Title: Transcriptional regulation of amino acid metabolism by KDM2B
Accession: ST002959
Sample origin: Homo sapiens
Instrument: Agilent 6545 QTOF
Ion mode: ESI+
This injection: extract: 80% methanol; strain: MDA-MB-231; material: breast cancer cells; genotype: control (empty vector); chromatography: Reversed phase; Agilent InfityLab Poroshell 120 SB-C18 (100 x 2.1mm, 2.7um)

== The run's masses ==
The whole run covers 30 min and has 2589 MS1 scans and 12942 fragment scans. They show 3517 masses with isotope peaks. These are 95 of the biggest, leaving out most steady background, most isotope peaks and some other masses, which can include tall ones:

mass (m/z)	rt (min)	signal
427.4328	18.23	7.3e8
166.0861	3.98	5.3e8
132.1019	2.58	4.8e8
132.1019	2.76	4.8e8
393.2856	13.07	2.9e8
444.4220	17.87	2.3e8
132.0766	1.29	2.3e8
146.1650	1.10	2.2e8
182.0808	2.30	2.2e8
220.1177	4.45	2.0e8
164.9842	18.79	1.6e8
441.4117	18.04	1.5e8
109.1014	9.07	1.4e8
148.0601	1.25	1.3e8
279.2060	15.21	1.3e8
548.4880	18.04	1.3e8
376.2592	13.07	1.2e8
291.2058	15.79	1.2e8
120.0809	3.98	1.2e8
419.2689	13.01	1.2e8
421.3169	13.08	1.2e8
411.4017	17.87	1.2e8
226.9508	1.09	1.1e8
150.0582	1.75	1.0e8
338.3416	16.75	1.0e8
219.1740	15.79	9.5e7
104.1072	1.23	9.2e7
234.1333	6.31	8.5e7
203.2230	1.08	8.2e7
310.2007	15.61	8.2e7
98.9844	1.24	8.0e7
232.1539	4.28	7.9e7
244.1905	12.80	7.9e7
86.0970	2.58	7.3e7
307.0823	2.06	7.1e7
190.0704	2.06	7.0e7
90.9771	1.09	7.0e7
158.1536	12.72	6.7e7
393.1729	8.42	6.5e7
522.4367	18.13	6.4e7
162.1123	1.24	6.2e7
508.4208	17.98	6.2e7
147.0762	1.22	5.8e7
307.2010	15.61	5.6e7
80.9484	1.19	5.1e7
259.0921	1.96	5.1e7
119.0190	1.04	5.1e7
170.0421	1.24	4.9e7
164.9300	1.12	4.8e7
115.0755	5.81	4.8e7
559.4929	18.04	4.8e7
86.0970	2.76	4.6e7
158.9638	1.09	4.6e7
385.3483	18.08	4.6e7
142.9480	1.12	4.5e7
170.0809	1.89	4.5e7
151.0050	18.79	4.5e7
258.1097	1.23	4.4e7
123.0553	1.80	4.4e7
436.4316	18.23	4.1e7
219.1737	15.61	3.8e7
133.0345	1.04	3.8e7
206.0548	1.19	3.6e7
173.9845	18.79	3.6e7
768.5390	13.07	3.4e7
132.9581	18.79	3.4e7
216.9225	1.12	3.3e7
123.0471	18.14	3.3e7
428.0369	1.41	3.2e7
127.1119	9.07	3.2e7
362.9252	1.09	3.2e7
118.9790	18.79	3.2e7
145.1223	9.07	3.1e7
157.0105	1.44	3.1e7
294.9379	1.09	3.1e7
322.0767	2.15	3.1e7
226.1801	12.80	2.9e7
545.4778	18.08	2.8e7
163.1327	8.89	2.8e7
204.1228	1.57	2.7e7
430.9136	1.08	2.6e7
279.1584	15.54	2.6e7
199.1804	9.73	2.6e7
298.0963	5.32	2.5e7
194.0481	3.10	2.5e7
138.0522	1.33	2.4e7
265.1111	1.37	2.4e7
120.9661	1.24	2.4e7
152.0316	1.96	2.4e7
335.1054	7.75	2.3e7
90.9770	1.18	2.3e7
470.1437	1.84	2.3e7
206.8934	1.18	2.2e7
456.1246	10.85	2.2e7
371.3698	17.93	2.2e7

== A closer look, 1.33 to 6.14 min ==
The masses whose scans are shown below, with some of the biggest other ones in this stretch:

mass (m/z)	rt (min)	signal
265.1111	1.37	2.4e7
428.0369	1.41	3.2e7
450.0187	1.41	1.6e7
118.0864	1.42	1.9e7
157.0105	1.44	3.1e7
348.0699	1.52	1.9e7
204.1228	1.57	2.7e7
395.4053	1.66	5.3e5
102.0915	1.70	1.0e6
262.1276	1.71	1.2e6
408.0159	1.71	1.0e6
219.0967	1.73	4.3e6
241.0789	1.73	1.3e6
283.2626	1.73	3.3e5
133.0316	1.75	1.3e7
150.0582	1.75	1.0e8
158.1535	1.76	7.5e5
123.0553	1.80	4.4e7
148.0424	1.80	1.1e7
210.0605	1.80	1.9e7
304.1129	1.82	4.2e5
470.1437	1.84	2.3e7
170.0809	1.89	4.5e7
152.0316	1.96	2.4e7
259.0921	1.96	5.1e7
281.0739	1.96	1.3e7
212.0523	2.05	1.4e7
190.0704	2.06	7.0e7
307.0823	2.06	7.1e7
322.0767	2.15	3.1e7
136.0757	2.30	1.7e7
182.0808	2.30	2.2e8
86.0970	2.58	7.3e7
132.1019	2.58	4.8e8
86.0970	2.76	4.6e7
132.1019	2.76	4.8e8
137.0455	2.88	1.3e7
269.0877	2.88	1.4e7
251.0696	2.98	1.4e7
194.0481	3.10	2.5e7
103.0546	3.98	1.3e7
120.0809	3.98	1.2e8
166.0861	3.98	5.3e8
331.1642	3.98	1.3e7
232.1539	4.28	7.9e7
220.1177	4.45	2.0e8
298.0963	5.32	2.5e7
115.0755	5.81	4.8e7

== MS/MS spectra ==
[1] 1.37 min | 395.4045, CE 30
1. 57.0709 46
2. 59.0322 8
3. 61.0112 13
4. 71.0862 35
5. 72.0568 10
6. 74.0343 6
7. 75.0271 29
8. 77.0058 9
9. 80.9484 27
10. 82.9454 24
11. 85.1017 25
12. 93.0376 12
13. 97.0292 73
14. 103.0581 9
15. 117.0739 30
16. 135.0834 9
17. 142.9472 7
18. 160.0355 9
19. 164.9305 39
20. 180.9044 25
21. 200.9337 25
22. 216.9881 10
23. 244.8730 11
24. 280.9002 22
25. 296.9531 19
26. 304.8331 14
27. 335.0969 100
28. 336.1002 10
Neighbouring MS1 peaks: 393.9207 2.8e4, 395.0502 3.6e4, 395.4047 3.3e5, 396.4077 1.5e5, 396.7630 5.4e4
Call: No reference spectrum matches. No confident formula. Low-mass fragments fit 97.0292 C5H5O2+, 85.1017 C6H13+, 71.0862 C5H11+.

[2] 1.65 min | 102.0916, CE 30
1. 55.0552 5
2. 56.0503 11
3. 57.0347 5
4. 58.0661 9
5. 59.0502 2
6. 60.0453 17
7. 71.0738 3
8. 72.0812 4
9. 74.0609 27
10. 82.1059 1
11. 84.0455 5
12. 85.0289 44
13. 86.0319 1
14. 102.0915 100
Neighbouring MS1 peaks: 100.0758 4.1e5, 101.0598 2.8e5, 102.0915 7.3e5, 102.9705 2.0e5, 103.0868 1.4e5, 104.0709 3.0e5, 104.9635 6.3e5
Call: Composition C5H12NO+; not identified further. (p = 0.90)

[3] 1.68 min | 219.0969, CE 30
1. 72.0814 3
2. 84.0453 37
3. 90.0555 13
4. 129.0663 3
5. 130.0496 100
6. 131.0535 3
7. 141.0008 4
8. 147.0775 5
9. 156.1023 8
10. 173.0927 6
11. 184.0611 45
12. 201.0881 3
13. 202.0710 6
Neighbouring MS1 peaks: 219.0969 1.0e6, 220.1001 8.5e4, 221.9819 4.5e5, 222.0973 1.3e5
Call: Composition C8H15N2O5+; not identified further. (p = 1.00)

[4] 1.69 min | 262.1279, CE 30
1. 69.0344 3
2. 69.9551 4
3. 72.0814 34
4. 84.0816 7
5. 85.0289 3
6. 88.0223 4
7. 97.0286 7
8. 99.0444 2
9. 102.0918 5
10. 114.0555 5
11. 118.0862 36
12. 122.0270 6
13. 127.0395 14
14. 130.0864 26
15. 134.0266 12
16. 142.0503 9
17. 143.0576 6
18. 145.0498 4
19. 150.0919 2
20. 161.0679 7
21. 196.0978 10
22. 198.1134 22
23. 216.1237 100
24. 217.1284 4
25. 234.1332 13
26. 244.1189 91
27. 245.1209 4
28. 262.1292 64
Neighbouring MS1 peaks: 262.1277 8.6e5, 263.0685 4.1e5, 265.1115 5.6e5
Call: Composition C11H20NO6+; not identified further. (p = 1.00)

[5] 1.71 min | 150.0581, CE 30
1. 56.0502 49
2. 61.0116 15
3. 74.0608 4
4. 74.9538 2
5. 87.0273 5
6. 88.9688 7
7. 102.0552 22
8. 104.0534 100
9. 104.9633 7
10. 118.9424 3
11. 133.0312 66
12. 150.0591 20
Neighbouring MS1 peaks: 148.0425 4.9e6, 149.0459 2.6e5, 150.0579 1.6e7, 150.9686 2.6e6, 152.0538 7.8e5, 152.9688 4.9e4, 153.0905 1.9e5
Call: C5H11NO2S, seen as [M+H]+. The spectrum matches Methionine, CSCCC(N)C(=O)O (MSI level 2).

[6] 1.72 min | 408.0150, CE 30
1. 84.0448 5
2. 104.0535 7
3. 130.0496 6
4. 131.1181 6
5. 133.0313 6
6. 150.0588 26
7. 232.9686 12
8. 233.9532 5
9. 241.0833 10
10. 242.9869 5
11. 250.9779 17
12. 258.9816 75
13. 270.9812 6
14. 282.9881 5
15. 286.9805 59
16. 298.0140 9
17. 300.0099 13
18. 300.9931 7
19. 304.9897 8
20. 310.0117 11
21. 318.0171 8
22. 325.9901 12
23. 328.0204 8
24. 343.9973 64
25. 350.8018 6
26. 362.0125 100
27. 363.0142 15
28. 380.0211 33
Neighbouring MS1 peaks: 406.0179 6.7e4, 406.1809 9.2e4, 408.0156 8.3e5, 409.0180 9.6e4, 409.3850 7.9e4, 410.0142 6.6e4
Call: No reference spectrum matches. No confident formula. Neutral losses: CH2O2 to 362.0125. Low-mass fragments fit 131.1181 C6H15N2O+, 84.0448 C4H6NO+.

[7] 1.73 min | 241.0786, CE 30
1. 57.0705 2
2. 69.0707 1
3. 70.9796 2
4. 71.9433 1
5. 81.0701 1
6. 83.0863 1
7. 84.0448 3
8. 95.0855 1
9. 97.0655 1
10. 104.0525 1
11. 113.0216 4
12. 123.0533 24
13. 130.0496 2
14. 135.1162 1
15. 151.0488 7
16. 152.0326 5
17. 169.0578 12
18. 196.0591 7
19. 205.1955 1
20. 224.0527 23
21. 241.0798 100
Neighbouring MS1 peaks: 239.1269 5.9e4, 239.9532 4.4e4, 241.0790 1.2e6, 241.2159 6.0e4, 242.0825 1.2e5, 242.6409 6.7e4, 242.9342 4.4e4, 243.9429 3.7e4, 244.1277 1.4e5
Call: [M+Na]+ of C8H14N2O5; best candidate, uncertain: N-lactoylglutamine, CC(O)C(=O)NC(CCC(N)=O)C(=O)O. (p = 0.67).
Ranked candidates for C8H14N2O5 [M+Na]+:
N-lactoylglutamine, CC(O)C(=O)NC(CCC(N)=O)C(=O)O: 0.67
something else: 0.33

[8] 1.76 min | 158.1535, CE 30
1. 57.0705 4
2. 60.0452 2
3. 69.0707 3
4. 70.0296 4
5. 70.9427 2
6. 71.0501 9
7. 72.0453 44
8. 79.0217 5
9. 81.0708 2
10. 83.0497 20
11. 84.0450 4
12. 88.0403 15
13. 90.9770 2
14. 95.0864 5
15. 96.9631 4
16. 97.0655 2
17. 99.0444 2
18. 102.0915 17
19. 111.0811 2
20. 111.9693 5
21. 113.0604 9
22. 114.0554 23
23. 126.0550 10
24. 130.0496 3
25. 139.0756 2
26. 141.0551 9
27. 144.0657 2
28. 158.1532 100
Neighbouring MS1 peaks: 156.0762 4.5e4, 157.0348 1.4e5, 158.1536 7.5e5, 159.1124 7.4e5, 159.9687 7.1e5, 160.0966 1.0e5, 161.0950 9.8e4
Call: Composition C9H20NO+; not identified further. (p = 0.92).
Ranked candidates for C9H19NO [M+H]+:
N,N-dimethylheptanamide, CCCCCCC(=O)N(C)C: 0.15
isovaleryl diethylamide, CCN(CC)C(=O)CC(C)C: 0.11
something else: 0.74

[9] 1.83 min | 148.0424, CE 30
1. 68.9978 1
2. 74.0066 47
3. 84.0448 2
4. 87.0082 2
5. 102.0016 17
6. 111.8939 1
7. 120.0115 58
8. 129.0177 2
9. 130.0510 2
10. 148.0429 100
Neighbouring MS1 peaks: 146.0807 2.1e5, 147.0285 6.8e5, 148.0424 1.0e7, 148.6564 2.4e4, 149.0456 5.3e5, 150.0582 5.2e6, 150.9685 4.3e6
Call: Composition C5H10NO2S+; not identified further. (p = 0.99) Class: Carboxylic acids and derivatives.

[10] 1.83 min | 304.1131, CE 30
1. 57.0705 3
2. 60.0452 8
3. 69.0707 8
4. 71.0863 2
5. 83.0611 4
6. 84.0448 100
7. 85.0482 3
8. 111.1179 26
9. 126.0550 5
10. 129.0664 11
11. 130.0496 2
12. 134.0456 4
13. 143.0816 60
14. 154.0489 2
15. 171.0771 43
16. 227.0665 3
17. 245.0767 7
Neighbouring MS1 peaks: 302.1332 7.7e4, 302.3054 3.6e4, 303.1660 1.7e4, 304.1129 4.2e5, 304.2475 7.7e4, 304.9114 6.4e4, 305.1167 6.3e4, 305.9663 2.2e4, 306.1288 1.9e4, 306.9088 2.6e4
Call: Likely formula C11H17N3O7 ([M+H]+, ion C11H18N3O7+). (p = 0.98).
Ranked candidates for C11H17N3O7 [M+H]+:
CC(=O)NC(CCC(N)=O)C(=O)NC(CC(=O)O)C(=O)O (in silico): 0.16
CC(=O)NC(=O)CCC(N)C(=O)NC(CC(=O)O)C(=O)O (in silico): 0.05
something else: 0.79

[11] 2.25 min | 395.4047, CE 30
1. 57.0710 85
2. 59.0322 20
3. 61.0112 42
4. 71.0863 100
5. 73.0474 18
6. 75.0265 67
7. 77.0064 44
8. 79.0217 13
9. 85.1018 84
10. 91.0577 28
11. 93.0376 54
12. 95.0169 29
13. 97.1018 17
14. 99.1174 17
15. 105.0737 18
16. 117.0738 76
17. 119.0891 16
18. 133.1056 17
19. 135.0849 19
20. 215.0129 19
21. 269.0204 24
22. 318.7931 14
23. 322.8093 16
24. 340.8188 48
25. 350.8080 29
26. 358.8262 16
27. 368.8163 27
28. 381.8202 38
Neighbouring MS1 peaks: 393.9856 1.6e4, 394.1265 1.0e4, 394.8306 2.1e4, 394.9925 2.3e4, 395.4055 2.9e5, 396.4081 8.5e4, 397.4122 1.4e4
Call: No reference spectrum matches. No confident formula. Low-mass fragments fit 99.1174 C7H15+, 97.1018 C7H13+, 85.1018 C6H13+, 71.0863 C5H11+.

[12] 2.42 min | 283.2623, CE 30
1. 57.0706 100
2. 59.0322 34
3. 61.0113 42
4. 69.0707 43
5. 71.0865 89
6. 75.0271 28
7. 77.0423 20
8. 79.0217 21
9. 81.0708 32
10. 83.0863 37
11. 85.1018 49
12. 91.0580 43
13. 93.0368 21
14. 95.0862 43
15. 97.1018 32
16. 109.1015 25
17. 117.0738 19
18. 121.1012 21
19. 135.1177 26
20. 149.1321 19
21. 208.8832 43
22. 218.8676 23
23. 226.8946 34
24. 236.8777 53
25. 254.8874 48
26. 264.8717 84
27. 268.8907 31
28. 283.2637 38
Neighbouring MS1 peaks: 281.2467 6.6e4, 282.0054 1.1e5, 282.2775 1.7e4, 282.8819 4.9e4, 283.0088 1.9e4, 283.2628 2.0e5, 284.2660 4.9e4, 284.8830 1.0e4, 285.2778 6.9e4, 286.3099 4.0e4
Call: Composition C18H35O2+; not identified further.

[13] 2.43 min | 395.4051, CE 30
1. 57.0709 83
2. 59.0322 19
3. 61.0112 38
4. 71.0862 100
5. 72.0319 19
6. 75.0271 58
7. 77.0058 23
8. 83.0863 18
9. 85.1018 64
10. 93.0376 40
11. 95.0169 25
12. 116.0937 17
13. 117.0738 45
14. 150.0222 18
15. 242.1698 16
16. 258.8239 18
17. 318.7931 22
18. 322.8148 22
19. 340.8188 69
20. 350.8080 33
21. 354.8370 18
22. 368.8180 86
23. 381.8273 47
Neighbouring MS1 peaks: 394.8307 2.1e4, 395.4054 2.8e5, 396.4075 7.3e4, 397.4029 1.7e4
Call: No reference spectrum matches. No confident formula. Low-mass fragments fit 85.1018 C6H13+, 83.0863 C6H11+, 71.0862 C5H11+.

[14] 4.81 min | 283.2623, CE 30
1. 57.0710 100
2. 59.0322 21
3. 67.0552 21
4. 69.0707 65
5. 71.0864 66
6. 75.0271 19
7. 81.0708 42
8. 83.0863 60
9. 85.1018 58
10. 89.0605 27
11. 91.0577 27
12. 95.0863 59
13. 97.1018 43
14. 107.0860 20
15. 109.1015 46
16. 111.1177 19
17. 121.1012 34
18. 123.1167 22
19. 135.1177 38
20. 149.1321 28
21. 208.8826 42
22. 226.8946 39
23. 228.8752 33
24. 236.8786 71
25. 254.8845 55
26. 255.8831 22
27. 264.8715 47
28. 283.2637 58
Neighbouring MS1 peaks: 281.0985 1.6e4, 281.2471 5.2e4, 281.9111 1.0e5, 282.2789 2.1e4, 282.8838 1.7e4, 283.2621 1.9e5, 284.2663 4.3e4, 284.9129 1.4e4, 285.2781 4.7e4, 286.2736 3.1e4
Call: Composition C18H35O2+; not identified further. (p = 0.99)

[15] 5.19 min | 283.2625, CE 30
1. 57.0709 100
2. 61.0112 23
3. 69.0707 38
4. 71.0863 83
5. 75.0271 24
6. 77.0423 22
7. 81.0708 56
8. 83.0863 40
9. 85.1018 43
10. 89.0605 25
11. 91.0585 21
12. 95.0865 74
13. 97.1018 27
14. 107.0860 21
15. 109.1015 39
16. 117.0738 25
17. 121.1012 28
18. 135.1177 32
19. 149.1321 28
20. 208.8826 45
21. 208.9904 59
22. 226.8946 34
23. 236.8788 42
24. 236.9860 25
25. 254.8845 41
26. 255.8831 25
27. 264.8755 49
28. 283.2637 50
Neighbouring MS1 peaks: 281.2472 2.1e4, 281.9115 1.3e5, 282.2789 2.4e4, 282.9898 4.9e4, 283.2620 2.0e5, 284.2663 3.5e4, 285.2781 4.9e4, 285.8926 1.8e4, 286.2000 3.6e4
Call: Composition C18H35O2+; not identified further. (p = 1.00)

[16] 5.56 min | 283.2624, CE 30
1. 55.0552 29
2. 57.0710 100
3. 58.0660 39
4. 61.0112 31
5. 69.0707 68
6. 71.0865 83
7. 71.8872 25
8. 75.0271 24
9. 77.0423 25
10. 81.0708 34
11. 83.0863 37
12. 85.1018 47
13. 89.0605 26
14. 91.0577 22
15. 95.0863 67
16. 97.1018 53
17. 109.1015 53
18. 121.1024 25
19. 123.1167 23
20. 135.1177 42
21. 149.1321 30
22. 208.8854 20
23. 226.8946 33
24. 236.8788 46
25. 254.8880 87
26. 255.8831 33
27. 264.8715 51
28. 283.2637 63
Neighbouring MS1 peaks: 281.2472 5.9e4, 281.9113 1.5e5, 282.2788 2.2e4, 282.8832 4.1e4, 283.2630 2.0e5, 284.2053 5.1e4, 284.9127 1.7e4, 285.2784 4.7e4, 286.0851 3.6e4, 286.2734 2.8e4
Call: Composition C18H35O2+; not identified further. (p = 1.00)

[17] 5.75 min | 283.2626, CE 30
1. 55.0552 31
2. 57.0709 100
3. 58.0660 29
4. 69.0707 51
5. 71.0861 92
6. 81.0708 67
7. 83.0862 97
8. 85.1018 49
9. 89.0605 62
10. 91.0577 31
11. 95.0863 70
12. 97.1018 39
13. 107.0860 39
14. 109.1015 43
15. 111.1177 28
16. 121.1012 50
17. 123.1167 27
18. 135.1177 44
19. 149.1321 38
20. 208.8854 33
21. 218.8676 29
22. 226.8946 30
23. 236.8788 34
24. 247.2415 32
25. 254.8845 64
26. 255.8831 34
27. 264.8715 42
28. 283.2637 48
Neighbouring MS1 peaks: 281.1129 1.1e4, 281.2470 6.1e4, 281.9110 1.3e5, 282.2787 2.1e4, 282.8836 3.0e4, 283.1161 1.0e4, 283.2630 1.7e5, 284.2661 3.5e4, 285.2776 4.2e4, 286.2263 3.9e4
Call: Composition C18H35O2+; not identified further. (p = 1.00)

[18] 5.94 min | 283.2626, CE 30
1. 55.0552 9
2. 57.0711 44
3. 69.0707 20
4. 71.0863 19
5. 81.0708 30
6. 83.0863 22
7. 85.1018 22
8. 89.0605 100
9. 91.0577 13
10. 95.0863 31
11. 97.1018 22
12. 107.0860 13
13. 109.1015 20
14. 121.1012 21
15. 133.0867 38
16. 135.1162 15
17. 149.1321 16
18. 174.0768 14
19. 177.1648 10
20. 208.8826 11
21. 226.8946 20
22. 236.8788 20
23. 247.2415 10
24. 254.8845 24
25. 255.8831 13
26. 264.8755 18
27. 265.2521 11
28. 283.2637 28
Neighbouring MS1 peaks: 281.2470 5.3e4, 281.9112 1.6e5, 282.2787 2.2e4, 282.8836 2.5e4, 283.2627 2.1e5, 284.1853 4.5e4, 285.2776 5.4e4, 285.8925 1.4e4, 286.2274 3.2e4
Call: Composition C18H35O2+; not identified further. (p = 1.00)

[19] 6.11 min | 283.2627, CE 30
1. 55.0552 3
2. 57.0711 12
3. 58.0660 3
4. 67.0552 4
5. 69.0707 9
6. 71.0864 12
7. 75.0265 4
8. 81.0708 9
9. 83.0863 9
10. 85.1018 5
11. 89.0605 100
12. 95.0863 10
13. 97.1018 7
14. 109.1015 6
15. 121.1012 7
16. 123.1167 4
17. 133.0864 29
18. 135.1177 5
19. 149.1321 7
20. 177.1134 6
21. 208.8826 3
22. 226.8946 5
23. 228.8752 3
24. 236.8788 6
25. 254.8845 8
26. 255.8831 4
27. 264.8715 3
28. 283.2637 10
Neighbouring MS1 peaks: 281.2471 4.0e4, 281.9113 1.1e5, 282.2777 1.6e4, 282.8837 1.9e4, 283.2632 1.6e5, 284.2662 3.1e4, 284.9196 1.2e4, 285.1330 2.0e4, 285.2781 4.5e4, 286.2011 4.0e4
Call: Composition C18H35O2+; not identified further. (p = 1.00)

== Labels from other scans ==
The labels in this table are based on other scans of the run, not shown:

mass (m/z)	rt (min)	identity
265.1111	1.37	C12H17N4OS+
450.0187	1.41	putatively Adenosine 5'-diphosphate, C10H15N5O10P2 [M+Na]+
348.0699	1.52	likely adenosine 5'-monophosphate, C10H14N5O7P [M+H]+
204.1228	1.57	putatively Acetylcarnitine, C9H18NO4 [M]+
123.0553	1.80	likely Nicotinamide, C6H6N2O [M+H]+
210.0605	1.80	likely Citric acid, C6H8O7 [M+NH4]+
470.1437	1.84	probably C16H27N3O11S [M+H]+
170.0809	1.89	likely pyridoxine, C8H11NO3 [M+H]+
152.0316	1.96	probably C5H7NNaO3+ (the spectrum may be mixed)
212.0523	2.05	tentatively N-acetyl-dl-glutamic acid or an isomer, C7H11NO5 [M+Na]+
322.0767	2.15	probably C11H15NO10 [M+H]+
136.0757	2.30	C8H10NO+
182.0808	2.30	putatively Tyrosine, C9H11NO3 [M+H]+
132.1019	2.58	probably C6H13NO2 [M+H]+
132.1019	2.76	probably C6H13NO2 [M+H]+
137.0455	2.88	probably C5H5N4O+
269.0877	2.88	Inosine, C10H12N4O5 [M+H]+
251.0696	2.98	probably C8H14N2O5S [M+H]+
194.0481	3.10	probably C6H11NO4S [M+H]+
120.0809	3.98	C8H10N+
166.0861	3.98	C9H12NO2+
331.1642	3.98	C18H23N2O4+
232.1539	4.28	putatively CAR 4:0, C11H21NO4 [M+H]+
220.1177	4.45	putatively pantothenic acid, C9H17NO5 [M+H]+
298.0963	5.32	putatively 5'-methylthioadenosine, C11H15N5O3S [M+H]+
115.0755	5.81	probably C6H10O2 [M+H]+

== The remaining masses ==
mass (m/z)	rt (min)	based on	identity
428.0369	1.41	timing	probably [M+H]+ of the molecule that gives 450.0187 (putatively Adenosine 5'-diphosphate)
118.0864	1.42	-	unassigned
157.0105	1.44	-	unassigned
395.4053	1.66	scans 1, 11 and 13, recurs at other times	unassigned (perhaps background, or a peak's tail)
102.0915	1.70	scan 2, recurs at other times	C5H12NO+ (perhaps background, or a peak's tail)
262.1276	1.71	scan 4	C11H20NO6+
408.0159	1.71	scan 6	unassigned
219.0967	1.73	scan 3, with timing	probably [M+H]+ of the molecule that gives 241.0789 (tentatively N-lactoylglutamine)
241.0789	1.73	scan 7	tentatively N-lactoylglutamine, C8H14N2O5 [M+Na]+
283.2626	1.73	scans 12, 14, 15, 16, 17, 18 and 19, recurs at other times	probably C18H35O2+ (perhaps background, or a peak's tail)
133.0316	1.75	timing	probably [M+H-NH3]+ of the molecule that gives 150.0582 (putatively Methionine)
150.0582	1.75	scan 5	putatively Methionine, C5H11NO2S [M+H]+
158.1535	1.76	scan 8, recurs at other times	C9H20NO+ (perhaps background, or a peak's tail)
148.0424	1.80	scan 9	C5H10NO2S+
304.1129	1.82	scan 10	probably C11H17N3O7 [M+H]+
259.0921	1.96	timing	probably [2M+H]+ of the molecule that gives 152.0316 (C5H7NO3)
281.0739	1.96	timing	probably [2M+Na]+ of the molecule that gives 152.0316 (C5H7NO3)
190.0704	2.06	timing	probably [M+H]+ of the molecule that gives 212.0523 (tentatively N-acetyl-dl-glutamic acid or an isomer)
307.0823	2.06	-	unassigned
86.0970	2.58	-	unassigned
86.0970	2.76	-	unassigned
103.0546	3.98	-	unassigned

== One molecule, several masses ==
- At 1.41 min, 2 masses probably come from one molecule, putatively Adenosine 5'-diphosphate (C10H15N5O10P2): 450.0187 [M+Na]+ and 428.0369 [M+H]+.
- At 1.73 min, 2 masses probably come from one molecule, tentatively N-lactoylglutamine (C8H14N2O5): 241.0789 [M+Na]+ and 219.0967 [M+H]+.
- At 1.75 min, 2 masses probably come from one molecule, putatively Methionine (C5H11NO2S): 150.0582 [M+H]+ and 133.0316 [M+H-NH3]+.
- At 1.96 min, 3 masses probably come from one molecule, C5H7NO3: 152.0316 [M+Na]+, 259.0921 [2M+H]+ and 281.0739 [2M+Na]+.
- At 2.05 min, 2 masses probably come from one molecule, tentatively N-acetyl-dl-glutamic acid or an isomer (C7H11NO5): 212.0523 [M+Na]+ and 190.0704 [M+H]+.